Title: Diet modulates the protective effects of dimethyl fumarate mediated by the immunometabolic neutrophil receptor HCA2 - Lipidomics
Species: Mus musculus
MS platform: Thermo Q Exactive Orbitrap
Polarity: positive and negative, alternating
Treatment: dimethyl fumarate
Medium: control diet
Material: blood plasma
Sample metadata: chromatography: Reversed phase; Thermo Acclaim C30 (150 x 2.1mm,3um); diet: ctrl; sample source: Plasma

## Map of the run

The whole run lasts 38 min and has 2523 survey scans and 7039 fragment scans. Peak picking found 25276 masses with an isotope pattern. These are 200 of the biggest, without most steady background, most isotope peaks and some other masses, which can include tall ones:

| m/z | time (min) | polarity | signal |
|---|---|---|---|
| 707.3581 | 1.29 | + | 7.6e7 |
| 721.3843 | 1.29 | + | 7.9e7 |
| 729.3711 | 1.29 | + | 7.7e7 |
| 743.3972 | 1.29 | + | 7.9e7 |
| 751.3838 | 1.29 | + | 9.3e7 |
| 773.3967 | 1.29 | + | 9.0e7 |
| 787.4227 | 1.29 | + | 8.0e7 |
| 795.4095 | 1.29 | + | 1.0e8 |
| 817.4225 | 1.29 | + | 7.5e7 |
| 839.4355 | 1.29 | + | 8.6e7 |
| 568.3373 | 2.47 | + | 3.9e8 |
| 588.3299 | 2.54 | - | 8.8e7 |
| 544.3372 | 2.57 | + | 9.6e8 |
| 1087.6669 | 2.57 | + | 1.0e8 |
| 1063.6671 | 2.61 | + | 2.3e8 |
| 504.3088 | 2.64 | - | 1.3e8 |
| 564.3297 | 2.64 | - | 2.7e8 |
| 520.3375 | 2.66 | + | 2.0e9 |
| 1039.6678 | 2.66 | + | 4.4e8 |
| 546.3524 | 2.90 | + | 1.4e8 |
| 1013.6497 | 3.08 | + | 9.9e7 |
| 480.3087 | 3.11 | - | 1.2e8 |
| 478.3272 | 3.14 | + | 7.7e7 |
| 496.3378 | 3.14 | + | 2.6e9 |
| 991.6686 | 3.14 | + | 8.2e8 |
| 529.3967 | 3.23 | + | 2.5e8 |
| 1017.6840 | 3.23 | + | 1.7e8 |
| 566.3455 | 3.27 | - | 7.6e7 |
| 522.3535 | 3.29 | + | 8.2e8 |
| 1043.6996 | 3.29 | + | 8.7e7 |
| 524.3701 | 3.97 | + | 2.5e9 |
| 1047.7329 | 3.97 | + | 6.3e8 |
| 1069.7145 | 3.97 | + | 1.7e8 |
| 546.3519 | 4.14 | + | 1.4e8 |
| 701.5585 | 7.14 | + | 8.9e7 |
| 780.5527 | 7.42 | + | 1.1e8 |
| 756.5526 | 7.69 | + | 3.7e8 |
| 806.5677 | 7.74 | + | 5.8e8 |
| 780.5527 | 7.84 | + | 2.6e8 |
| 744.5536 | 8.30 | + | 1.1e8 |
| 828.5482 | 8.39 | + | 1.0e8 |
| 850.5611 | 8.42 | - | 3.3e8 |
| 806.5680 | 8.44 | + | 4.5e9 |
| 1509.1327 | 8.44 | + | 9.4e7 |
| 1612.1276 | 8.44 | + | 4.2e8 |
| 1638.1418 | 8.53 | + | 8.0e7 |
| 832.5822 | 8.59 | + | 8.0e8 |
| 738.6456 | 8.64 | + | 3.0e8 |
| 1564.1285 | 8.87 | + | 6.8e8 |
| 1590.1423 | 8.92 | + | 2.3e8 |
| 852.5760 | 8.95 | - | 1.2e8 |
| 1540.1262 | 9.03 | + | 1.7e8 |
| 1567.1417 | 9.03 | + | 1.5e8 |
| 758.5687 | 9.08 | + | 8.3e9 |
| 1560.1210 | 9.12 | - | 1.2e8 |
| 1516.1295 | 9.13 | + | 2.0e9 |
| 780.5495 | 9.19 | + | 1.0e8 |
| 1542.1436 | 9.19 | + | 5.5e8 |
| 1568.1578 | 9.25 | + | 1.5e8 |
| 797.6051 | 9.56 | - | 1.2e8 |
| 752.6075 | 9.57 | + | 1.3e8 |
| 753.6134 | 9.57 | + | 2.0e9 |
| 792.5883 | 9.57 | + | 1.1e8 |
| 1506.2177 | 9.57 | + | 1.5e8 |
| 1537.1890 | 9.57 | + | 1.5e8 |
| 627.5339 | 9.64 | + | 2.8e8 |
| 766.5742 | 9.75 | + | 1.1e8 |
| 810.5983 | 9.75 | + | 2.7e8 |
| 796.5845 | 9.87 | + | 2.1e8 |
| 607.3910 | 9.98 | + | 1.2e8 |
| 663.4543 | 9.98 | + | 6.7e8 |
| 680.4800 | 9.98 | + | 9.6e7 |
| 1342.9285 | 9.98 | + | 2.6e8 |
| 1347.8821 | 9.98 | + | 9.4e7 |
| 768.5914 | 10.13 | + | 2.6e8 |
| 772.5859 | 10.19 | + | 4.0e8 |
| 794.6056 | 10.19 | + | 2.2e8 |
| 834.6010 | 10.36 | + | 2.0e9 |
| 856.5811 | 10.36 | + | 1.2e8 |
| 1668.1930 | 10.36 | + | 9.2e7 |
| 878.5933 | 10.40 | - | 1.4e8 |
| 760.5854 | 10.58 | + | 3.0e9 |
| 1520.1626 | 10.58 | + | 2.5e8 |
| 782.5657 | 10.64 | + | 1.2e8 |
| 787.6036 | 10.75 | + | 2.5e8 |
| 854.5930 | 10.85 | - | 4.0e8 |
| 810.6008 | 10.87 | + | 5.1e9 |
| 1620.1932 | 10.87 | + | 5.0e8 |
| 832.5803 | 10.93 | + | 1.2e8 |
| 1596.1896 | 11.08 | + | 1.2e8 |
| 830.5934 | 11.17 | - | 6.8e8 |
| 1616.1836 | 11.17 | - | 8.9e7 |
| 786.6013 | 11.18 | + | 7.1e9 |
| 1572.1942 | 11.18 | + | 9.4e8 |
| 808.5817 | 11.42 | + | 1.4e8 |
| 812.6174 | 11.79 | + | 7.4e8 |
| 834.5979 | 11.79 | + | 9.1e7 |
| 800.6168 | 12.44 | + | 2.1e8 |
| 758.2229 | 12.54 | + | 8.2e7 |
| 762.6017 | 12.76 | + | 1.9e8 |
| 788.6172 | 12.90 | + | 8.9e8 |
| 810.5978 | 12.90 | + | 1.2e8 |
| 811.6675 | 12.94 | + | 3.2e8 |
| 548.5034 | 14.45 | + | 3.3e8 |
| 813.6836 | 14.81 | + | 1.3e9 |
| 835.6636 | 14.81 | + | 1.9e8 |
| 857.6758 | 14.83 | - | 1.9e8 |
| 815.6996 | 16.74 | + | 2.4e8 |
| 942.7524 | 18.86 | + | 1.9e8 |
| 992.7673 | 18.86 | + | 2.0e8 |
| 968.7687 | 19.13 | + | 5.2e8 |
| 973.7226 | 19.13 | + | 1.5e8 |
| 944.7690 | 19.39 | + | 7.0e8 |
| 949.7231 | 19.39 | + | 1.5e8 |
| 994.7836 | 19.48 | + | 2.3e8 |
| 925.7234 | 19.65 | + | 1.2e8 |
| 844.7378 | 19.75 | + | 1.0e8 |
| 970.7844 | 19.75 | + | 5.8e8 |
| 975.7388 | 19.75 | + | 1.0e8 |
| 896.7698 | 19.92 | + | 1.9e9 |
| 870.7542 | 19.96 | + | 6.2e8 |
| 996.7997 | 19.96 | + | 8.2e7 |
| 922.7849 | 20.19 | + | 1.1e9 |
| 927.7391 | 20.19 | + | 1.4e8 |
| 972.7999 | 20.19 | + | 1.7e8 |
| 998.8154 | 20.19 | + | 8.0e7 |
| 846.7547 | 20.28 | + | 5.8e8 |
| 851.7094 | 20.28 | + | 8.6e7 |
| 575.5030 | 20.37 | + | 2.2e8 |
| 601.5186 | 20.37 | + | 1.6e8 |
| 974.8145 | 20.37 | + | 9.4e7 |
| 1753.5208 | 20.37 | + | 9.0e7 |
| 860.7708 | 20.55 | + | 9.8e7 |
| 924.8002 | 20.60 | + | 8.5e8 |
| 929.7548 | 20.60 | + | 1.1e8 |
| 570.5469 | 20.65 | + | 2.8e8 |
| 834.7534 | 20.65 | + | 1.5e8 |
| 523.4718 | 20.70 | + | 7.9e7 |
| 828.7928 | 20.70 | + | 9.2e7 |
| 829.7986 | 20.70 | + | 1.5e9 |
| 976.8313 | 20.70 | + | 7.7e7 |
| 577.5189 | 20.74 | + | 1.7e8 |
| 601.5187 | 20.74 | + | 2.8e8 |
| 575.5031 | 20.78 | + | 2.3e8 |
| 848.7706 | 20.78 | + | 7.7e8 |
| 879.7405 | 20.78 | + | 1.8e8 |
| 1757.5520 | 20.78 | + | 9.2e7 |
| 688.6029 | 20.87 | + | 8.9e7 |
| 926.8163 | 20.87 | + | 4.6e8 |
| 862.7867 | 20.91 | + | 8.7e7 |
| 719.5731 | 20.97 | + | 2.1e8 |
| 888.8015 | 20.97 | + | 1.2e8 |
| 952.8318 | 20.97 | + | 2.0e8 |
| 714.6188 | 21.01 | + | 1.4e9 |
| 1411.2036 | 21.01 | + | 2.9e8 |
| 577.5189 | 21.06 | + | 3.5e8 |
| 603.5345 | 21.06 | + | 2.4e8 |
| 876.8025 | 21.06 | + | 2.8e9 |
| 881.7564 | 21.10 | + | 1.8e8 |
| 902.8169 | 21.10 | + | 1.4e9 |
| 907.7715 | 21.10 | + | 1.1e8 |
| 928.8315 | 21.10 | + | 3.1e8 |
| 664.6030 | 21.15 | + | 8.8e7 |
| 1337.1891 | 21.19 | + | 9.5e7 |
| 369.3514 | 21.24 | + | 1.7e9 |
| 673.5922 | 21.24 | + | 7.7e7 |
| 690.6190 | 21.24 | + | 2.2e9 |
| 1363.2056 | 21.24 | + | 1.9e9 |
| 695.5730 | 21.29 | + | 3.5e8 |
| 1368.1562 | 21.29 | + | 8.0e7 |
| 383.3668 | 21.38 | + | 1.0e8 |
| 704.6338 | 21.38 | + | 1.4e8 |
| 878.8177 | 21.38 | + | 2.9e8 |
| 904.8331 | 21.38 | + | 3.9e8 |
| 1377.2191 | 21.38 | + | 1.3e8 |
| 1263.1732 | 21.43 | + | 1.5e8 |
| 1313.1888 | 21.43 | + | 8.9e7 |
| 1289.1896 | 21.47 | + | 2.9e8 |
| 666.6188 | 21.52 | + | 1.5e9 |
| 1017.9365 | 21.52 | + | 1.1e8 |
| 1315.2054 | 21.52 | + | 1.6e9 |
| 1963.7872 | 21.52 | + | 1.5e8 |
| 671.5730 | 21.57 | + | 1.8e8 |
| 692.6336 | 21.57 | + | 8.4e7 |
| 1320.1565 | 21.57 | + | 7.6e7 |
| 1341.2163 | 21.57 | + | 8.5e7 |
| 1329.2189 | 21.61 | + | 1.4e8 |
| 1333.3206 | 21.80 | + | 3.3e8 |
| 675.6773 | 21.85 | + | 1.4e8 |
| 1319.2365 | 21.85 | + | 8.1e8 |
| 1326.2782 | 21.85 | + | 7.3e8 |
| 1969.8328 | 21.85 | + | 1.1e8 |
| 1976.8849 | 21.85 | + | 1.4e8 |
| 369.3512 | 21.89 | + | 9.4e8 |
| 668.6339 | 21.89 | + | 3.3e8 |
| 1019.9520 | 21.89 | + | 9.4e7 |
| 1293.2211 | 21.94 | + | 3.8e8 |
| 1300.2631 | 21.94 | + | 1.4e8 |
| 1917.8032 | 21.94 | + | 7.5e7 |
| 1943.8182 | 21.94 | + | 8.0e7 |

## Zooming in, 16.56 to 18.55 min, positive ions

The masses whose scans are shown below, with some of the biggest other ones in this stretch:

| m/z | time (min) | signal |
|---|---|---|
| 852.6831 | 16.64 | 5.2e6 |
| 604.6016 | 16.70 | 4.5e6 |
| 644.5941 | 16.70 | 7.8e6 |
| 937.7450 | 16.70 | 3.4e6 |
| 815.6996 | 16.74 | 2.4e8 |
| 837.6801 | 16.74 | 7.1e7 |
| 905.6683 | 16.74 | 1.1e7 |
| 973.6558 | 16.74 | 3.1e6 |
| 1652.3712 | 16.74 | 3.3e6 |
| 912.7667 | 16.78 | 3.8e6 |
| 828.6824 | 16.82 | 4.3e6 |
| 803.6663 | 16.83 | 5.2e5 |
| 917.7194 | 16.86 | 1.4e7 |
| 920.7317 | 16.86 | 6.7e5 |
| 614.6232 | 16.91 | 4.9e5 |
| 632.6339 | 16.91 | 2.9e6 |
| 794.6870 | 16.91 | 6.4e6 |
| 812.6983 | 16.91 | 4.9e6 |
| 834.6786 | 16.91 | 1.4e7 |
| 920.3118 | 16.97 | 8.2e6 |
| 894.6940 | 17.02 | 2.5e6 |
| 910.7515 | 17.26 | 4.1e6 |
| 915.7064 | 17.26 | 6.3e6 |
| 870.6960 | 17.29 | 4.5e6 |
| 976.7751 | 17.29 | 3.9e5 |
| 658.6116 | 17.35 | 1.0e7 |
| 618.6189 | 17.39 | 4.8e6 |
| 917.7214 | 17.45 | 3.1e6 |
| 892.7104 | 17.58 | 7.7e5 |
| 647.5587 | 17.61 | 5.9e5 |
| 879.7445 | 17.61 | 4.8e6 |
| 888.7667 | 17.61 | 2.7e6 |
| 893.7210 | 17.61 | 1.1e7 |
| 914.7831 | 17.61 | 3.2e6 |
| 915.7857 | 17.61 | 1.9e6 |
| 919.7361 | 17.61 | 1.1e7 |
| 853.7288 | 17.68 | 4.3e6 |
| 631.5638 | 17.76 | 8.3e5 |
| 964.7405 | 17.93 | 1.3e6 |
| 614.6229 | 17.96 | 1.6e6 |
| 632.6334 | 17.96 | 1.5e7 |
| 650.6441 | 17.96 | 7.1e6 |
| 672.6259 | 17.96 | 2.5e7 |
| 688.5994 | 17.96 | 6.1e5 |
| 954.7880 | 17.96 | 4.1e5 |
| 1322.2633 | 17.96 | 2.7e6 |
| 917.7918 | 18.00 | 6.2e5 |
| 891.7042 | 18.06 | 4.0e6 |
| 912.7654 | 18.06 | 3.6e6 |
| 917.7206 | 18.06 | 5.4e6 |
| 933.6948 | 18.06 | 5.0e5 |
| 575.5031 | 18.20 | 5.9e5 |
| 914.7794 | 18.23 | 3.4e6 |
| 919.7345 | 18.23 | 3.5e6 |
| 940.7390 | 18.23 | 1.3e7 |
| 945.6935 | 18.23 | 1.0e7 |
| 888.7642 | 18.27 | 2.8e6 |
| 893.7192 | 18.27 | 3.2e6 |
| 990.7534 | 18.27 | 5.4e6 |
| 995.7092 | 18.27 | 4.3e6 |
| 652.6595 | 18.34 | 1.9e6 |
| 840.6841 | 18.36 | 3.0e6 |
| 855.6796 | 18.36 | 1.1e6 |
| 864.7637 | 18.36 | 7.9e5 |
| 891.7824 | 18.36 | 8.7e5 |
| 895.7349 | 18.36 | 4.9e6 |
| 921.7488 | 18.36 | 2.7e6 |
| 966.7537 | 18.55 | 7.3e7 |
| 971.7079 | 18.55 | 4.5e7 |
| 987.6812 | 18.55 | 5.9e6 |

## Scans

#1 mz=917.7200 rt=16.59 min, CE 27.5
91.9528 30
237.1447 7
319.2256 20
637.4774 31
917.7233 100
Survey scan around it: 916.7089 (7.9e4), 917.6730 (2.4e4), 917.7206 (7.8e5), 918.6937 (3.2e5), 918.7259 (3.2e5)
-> Best ion formula, uncertain: C57H98NaO7+. This scan alone may not settle the call.

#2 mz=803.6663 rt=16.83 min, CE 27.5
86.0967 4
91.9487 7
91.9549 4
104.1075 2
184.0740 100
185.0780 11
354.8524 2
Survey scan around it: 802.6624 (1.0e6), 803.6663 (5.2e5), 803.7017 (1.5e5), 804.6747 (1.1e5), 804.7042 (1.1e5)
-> Probably PC O-38:1, C46H92NO7P, as [M+H]+. The selected precursor is its M+1 isotope peak. (p = 0.82)

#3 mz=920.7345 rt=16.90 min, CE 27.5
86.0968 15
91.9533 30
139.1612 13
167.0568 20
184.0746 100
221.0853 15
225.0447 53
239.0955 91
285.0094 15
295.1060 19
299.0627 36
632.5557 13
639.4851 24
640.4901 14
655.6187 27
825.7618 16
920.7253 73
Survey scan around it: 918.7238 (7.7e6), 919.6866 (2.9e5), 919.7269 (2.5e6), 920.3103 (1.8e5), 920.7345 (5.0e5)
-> Reads as siloxane background ion. (p = 0.95)

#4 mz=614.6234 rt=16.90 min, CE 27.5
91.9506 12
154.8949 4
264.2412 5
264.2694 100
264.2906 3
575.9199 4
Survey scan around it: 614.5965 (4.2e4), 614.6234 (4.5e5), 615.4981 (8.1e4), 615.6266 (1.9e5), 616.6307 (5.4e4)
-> Tentatively the lipid Cer 42:1;O2 (C42H83NO3, [M+H-2H2O]+). This ion alone may not settle the call. (p = 0.57).
Assigned peaks: m/z 264.2694 C18H34N+

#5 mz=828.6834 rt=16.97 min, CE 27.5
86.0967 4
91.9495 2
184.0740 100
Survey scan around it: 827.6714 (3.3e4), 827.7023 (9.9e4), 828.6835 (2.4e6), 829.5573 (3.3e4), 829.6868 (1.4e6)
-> Likely formula C48H94NO7P ([M+H]+, ion C48H95NO7P+). (p = 0.85). Likely class: Glycerophospholipids.
Assigned peaks: m/z 184.0740 C5H15NO4P+

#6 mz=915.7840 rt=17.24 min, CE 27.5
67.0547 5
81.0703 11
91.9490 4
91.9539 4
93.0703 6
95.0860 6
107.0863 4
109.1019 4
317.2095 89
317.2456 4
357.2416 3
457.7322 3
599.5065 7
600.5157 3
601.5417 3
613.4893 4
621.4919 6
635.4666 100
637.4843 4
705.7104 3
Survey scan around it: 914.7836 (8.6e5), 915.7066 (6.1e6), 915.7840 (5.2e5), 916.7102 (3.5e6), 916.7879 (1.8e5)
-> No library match. Formula: undetermined. Small ions: 95.0860 C7H11+, 93.0703 C7H9+, 81.0703 C6H9+. The spectrum may be mixed.

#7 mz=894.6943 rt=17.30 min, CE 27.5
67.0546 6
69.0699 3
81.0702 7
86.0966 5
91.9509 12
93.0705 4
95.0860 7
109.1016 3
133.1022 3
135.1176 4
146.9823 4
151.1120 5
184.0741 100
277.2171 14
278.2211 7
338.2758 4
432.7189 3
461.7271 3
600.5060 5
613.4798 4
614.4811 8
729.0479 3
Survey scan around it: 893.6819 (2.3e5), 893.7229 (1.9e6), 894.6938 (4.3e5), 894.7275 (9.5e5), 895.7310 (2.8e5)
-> Likely formula C52H96NO8P ([M+H]+, ion C52H97NO8P+). (p = 0.82) Likely class: Glycerophospholipids. The spectrum may be mixed.
Assigned peaks: m/z 67.0546 C5H7+; m/z 81.0702 C6H9+; m/z 86.0966 C5H12N+; m/z 95.0860 C7H11+; m/z 151.1120 C10H15O+; m/z 184.0741 C5H15NO4P+; m/z 277.2171 C18H29O2+; m/z 613.4798 C32H70O8P+

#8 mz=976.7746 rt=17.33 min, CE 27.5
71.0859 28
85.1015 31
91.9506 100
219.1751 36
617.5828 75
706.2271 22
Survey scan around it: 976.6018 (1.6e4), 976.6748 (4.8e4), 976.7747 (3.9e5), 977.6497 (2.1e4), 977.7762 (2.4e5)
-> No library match. Formula: undetermined. Small ions: 85.1015 C6H13+, 71.0859 C5H11+.

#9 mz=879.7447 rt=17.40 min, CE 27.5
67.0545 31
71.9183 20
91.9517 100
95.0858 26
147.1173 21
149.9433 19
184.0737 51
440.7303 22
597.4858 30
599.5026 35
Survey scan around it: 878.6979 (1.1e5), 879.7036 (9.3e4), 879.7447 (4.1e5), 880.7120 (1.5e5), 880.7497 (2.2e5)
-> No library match. Formula: undetermined. Small ions: 147.1173 C11H15+, 95.0858 C7H11+, 67.0545 C5H7+.

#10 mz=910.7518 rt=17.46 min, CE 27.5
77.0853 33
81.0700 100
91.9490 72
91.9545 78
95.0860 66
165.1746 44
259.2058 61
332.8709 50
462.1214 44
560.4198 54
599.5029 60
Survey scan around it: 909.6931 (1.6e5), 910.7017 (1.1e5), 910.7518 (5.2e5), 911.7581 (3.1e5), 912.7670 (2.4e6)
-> Best ion formula, uncertain: C55H101NNaO7+. This ion alone may not settle the call. Some main peaks are unassigned, so the spectrum may be mixed.

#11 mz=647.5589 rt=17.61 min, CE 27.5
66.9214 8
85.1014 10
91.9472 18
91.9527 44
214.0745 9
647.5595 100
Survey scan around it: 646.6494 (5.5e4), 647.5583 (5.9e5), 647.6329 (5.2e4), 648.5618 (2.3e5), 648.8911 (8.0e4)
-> Reads as inorganic or metal-containing ion. (p = 0.65)

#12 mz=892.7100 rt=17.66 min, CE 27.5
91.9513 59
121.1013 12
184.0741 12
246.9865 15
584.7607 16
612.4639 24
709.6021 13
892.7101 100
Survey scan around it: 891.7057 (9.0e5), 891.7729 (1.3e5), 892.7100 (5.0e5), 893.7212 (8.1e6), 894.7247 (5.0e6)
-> Best ion formula, uncertain: C55H96NaO7+. The selected precursor is its M+1 isotope peak.

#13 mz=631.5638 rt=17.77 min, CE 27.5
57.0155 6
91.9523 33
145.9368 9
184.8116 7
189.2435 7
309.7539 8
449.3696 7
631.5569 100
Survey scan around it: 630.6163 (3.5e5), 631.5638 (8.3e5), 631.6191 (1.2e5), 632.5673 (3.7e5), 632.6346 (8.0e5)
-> Reads as inorganic or metal-containing ion. (p = 0.65)

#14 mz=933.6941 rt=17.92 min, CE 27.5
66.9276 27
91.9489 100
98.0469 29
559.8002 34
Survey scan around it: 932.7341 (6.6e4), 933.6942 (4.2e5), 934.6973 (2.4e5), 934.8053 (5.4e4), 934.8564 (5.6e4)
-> Composition C57H98KO7+; not identified further. This ion alone may not settle the call. Some main peaks are unassigned, so the spectrum may be mixed.

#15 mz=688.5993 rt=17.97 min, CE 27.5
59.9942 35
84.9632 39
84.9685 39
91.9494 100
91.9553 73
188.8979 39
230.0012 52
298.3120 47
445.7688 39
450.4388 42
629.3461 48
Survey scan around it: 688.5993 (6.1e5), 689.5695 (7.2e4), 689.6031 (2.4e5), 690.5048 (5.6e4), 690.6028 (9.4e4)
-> Best ion formula, uncertain: C42H83KNO3+. This ion alone may not settle the call. Some main peaks are unassigned, so the spectrum may be mixed.

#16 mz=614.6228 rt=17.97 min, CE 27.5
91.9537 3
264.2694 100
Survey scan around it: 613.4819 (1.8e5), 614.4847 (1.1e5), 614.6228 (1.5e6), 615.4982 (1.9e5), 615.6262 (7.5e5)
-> Likely formula C42H83NO3 ([M+H-2H2O]+, ion C42H80NO+). (p = 0.83).
Assigned peaks: m/z 264.2694 C18H34N+

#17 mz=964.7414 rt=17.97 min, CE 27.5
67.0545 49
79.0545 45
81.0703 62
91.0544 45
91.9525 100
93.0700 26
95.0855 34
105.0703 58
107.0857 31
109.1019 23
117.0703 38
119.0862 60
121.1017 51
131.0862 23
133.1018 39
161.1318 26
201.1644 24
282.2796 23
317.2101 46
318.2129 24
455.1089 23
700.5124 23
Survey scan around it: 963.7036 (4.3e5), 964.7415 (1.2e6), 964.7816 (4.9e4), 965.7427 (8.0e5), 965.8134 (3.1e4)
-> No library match. Formula: undetermined. Small ions: 133.1018 C10H13+, 131.0862 C10H11+, 121.1017 C9H13+, 119.0862 C9H11+, 117.0703 C9H9+, 109.1019 C8H13+, 107.0857 C8H11+, 105.0703 C8H9+, 95.0855 C7H11+, 93.0700 C7H9+, 91.0544 C7H7+, 81.0703 C6H9+, 79.0545 C6H7+, 67.0545 C5H7+.

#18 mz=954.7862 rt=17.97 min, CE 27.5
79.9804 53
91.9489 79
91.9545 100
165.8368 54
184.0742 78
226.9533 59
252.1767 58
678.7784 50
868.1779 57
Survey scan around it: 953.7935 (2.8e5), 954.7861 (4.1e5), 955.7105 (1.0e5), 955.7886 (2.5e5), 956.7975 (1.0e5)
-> Best ion formula, uncertain: C56H109NO8P+. Some main peaks are unassigned, so the spectrum may be mixed.

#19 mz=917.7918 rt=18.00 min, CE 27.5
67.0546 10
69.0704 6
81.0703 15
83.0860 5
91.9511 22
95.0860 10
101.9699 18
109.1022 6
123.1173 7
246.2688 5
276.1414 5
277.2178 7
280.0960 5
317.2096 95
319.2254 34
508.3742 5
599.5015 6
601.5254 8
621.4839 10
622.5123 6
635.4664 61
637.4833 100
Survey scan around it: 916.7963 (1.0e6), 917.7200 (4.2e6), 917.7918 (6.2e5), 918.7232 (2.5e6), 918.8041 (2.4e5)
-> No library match. Formula: undetermined. Small ions: 123.1173 C9H15+, 109.1022 C8H13+, 95.0860 C7H11+, 81.0703 C6H9+, 69.0704 C5H9+, 67.0546 C5H7+. The spectrum may be mixed.

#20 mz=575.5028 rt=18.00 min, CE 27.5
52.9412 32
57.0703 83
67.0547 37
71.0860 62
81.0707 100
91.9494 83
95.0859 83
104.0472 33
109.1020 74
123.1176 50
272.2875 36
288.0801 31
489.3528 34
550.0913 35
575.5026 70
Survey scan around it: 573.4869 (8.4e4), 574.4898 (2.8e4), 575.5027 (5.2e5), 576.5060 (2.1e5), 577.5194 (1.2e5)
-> Best ion formula, uncertain: C37H67O4+. This spectrum alone may not be enough to confirm it. (p = 0.63).
Assigned peaks: m/z 57.0703 C4H9+; m/z 67.0547 C5H7+; m/z 71.0860 C5H11+; m/z 81.0707 C6H9+; m/z 95.0859 C7H11+; m/z 109.1020 C8H13+; m/z 123.1176 C9H15+; m/z 575.5026 C37H67O4+ precursor

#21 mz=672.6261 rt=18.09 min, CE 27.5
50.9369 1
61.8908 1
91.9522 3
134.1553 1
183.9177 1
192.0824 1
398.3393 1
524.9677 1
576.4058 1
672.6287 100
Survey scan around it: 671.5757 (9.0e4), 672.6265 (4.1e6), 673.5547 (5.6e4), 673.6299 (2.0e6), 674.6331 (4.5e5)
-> Elutes with scan 15, and the two masses fit one molecule, C42H83NO3, as [M+K]+ there and [M+Na]+ here. The ion is then C42H83NNaO3+.

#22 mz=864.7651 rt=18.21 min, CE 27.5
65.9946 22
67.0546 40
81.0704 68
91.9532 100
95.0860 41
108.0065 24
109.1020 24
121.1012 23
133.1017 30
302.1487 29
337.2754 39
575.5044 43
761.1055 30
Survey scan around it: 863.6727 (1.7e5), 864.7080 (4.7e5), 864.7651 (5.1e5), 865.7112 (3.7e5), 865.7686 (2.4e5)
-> Best ion formula, uncertain: C53H102NO7+. This spectrum alone may not be enough to confirm it. (p = 0.71) The spectrum may be mixed.
Assigned peaks: m/z 67.0546 C5H7+; m/z 81.0704 C6H9+; m/z 95.0860 C7H11+; m/z 109.1020 C8H13+; m/z 121.1012 C9H13+; m/z 133.1017 C10H13+; m/z 337.2754 C21H37O3+; m/z 575.5044 C37H67O4+

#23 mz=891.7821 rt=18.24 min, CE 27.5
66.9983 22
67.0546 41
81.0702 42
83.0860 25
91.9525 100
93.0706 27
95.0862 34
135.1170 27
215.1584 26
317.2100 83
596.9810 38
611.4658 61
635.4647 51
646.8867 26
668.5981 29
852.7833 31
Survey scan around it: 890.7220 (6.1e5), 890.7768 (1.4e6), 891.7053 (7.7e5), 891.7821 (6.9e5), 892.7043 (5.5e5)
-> Best ion formula, uncertain: C55H104NO7+. The selected precursor is its M+1 isotope peak. The spectrum may be mixed.

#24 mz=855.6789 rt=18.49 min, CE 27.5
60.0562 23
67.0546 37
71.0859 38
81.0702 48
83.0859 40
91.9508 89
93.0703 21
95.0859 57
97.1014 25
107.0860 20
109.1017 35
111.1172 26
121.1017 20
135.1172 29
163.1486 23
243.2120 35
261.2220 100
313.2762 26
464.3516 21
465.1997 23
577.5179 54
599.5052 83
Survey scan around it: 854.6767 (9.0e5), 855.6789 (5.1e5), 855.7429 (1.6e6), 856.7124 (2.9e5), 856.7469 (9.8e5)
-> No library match. Formula: undetermined. Small ions: 163.1486 C12H19+, 135.1172 C10H15+, 121.1017 C9H13+, 111.1172 C8H15+, 109.1017 C8H13+, 107.0860 C8H11+, 97.1014 C7H13+, 95.0859 C7H11+, 93.0703 C7H9+, 83.0859 C6H11+, 81.0702 C6H9+, 71.0859 C5H11+, 67.0546 C5H7+. The spectrum may be mixed.

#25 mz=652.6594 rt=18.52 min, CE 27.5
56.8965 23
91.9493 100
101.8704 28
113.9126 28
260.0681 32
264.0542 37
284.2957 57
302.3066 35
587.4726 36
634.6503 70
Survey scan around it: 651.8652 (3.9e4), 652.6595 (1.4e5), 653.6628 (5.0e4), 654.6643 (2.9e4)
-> Best ion formula, uncertain: C42H86NO3+. Some main peaks are unassigned, so the spectrum may be mixed.

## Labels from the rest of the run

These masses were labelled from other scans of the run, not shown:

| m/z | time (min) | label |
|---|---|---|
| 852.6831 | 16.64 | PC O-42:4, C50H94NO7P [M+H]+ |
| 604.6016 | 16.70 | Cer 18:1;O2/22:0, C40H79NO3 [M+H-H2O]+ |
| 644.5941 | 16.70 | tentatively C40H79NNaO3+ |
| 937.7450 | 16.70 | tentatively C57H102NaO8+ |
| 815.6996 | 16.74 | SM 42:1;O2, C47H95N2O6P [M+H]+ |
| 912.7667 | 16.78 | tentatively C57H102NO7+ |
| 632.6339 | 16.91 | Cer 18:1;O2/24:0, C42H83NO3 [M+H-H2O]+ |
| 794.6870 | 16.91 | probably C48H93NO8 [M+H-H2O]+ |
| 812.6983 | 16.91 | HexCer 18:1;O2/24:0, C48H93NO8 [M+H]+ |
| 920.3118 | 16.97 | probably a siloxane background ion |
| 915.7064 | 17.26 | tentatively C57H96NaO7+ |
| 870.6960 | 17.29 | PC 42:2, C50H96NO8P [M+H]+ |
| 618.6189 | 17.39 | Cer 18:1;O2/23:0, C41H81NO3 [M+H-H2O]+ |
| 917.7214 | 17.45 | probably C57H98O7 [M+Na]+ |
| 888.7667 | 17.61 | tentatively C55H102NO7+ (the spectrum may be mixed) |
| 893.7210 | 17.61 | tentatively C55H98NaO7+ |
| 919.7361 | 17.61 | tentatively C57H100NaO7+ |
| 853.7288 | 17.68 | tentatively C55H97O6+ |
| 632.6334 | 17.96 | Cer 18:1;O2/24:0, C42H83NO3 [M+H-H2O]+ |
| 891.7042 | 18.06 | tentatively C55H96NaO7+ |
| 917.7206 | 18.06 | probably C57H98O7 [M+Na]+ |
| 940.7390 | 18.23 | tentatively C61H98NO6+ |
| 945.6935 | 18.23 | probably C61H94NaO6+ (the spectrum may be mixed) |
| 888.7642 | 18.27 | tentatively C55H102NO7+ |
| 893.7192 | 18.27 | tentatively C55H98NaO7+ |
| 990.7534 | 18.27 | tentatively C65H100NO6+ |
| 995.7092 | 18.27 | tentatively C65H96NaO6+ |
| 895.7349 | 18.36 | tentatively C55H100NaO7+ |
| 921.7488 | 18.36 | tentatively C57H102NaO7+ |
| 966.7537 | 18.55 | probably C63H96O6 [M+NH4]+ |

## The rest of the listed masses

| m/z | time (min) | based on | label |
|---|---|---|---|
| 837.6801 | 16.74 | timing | probably [M+Na]+ of the molecule that gives 815.6996 (SM 42:1;O2) |
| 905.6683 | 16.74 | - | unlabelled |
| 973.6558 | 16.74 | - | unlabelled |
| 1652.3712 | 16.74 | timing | probably [2M+Na]+ of the molecule that gives 815.6996 (SM 42:1;O2) |
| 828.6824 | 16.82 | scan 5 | probably C48H94NO7P [M+H]+ |
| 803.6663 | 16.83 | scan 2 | perhaps an isotope peak of C46H93NO7P+ |
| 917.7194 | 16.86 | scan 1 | tentatively C57H98NaO7+ |
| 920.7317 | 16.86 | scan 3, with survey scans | probably an isotope peak of 917.7194 |
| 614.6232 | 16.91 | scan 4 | tentatively Cer 42:1;O2, C42H83NO3 [M+H-2H2O]+ |
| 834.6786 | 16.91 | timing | probably [M+Na]+ of the molecule that gives 812.6983 (HexCer 18:1;O2/24:0) |
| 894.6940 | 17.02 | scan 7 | probably C52H96NO8P [M+H]+ (the spectrum may be mixed) |
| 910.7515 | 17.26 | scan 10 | tentatively C55H101NNaO7+ (the spectrum may be mixed) |
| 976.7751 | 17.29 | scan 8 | unlabelled |
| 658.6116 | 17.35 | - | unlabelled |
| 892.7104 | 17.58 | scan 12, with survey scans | probably an isotope peak of 891.7057 |
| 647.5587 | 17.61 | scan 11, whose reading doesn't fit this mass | unlabelled |
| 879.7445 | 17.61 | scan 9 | unlabelled |
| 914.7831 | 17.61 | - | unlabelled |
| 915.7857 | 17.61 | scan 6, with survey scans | probably an isotope peak of 914.7831 |
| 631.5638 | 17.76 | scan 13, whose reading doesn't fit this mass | unlabelled |
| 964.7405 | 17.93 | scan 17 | unlabelled |
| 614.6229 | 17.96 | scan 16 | probably C42H83NO3 [M+H-2H2O]+ |
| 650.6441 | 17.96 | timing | probably [M+H]+ of the molecule that gives 672.6259 (tentatively C42H83NO3) |
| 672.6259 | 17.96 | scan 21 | tentatively C42H83NNaO3+, which with 650.6441 and 688.5994 fits [M+Na]+ of C42H83NO3 |
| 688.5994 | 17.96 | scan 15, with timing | probably [M+K]+ of the molecule that gives 672.6259 (tentatively C42H83NO3) |
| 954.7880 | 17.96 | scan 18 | tentatively C56H109NO8P+ (the spectrum may be mixed) |
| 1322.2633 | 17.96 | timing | probably [2M+Na]+ of the molecule that gives 632.6334 (Cer 18:1;O2/24:0) |
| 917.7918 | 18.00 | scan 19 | unlabelled |
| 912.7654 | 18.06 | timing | probably [M+NH4]+ of the molecule that gives 917.7206 (C57H98O7) |
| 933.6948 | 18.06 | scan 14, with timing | probably [M+K]+ of the molecule that gives 917.7206 (C57H98O7) |
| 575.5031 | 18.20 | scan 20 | tentatively C37H67O4+ |
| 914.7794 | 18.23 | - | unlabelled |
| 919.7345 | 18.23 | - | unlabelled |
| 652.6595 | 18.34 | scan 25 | tentatively C42H86NO3+ (the spectrum may be mixed) |
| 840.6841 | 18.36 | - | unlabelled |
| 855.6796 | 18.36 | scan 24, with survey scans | probably an isotope peak of 853.6807 |
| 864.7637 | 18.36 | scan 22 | tentatively C53H102NO7+ (the spectrum may be mixed) |
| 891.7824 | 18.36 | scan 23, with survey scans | probably an isotope peak of 890.7782 |
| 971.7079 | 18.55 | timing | probably [M+Na]+ of the molecule that gives 966.7537 (C63H96O6) |
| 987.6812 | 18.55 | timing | probably [M+K]+ of the molecule that gives 966.7537 (C63H96O6) |

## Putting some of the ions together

- At 16.74 min, 3 masses probably come from one molecule, SM 42:1;O2 (C47H95N2O6P): 815.6996 [M+H]+, 837.6801 [M+Na]+ and 1652.3712 [2M+Na]+.
- At 16.91 min, 2 masses probably come from one molecule, HexCer 18:1;O2/24:0 (C48H93NO8): 812.6983 [M+H]+ and 834.6786 [M+Na]+.
- At 17.96 min, 2 masses probably come from one molecule, Cer 18:1;O2/24:0 (C42H83NO3): 632.6334 [M+H-H2O]+ and 1322.2633 [2M+Na]+.
- At 17.96 min, 3 masses probably come from one molecule, C42H83NO3: 672.6259 [M+Na]+, 650.6441 [M+H]+ and 688.5994 [M+K]+.
- At 18.06 min, 3 masses probably come from one molecule, C57H98O7: 917.7206 [M+Na]+, 912.7654 [M+NH4]+ and 933.6948 [M+K]+.
- At 18.55 min, 3 masses probably come from one molecule, C63H96O6: 966.7537 [M+NH4]+, 971.7079 [M+Na]+ and 987.6812 [M+K]+.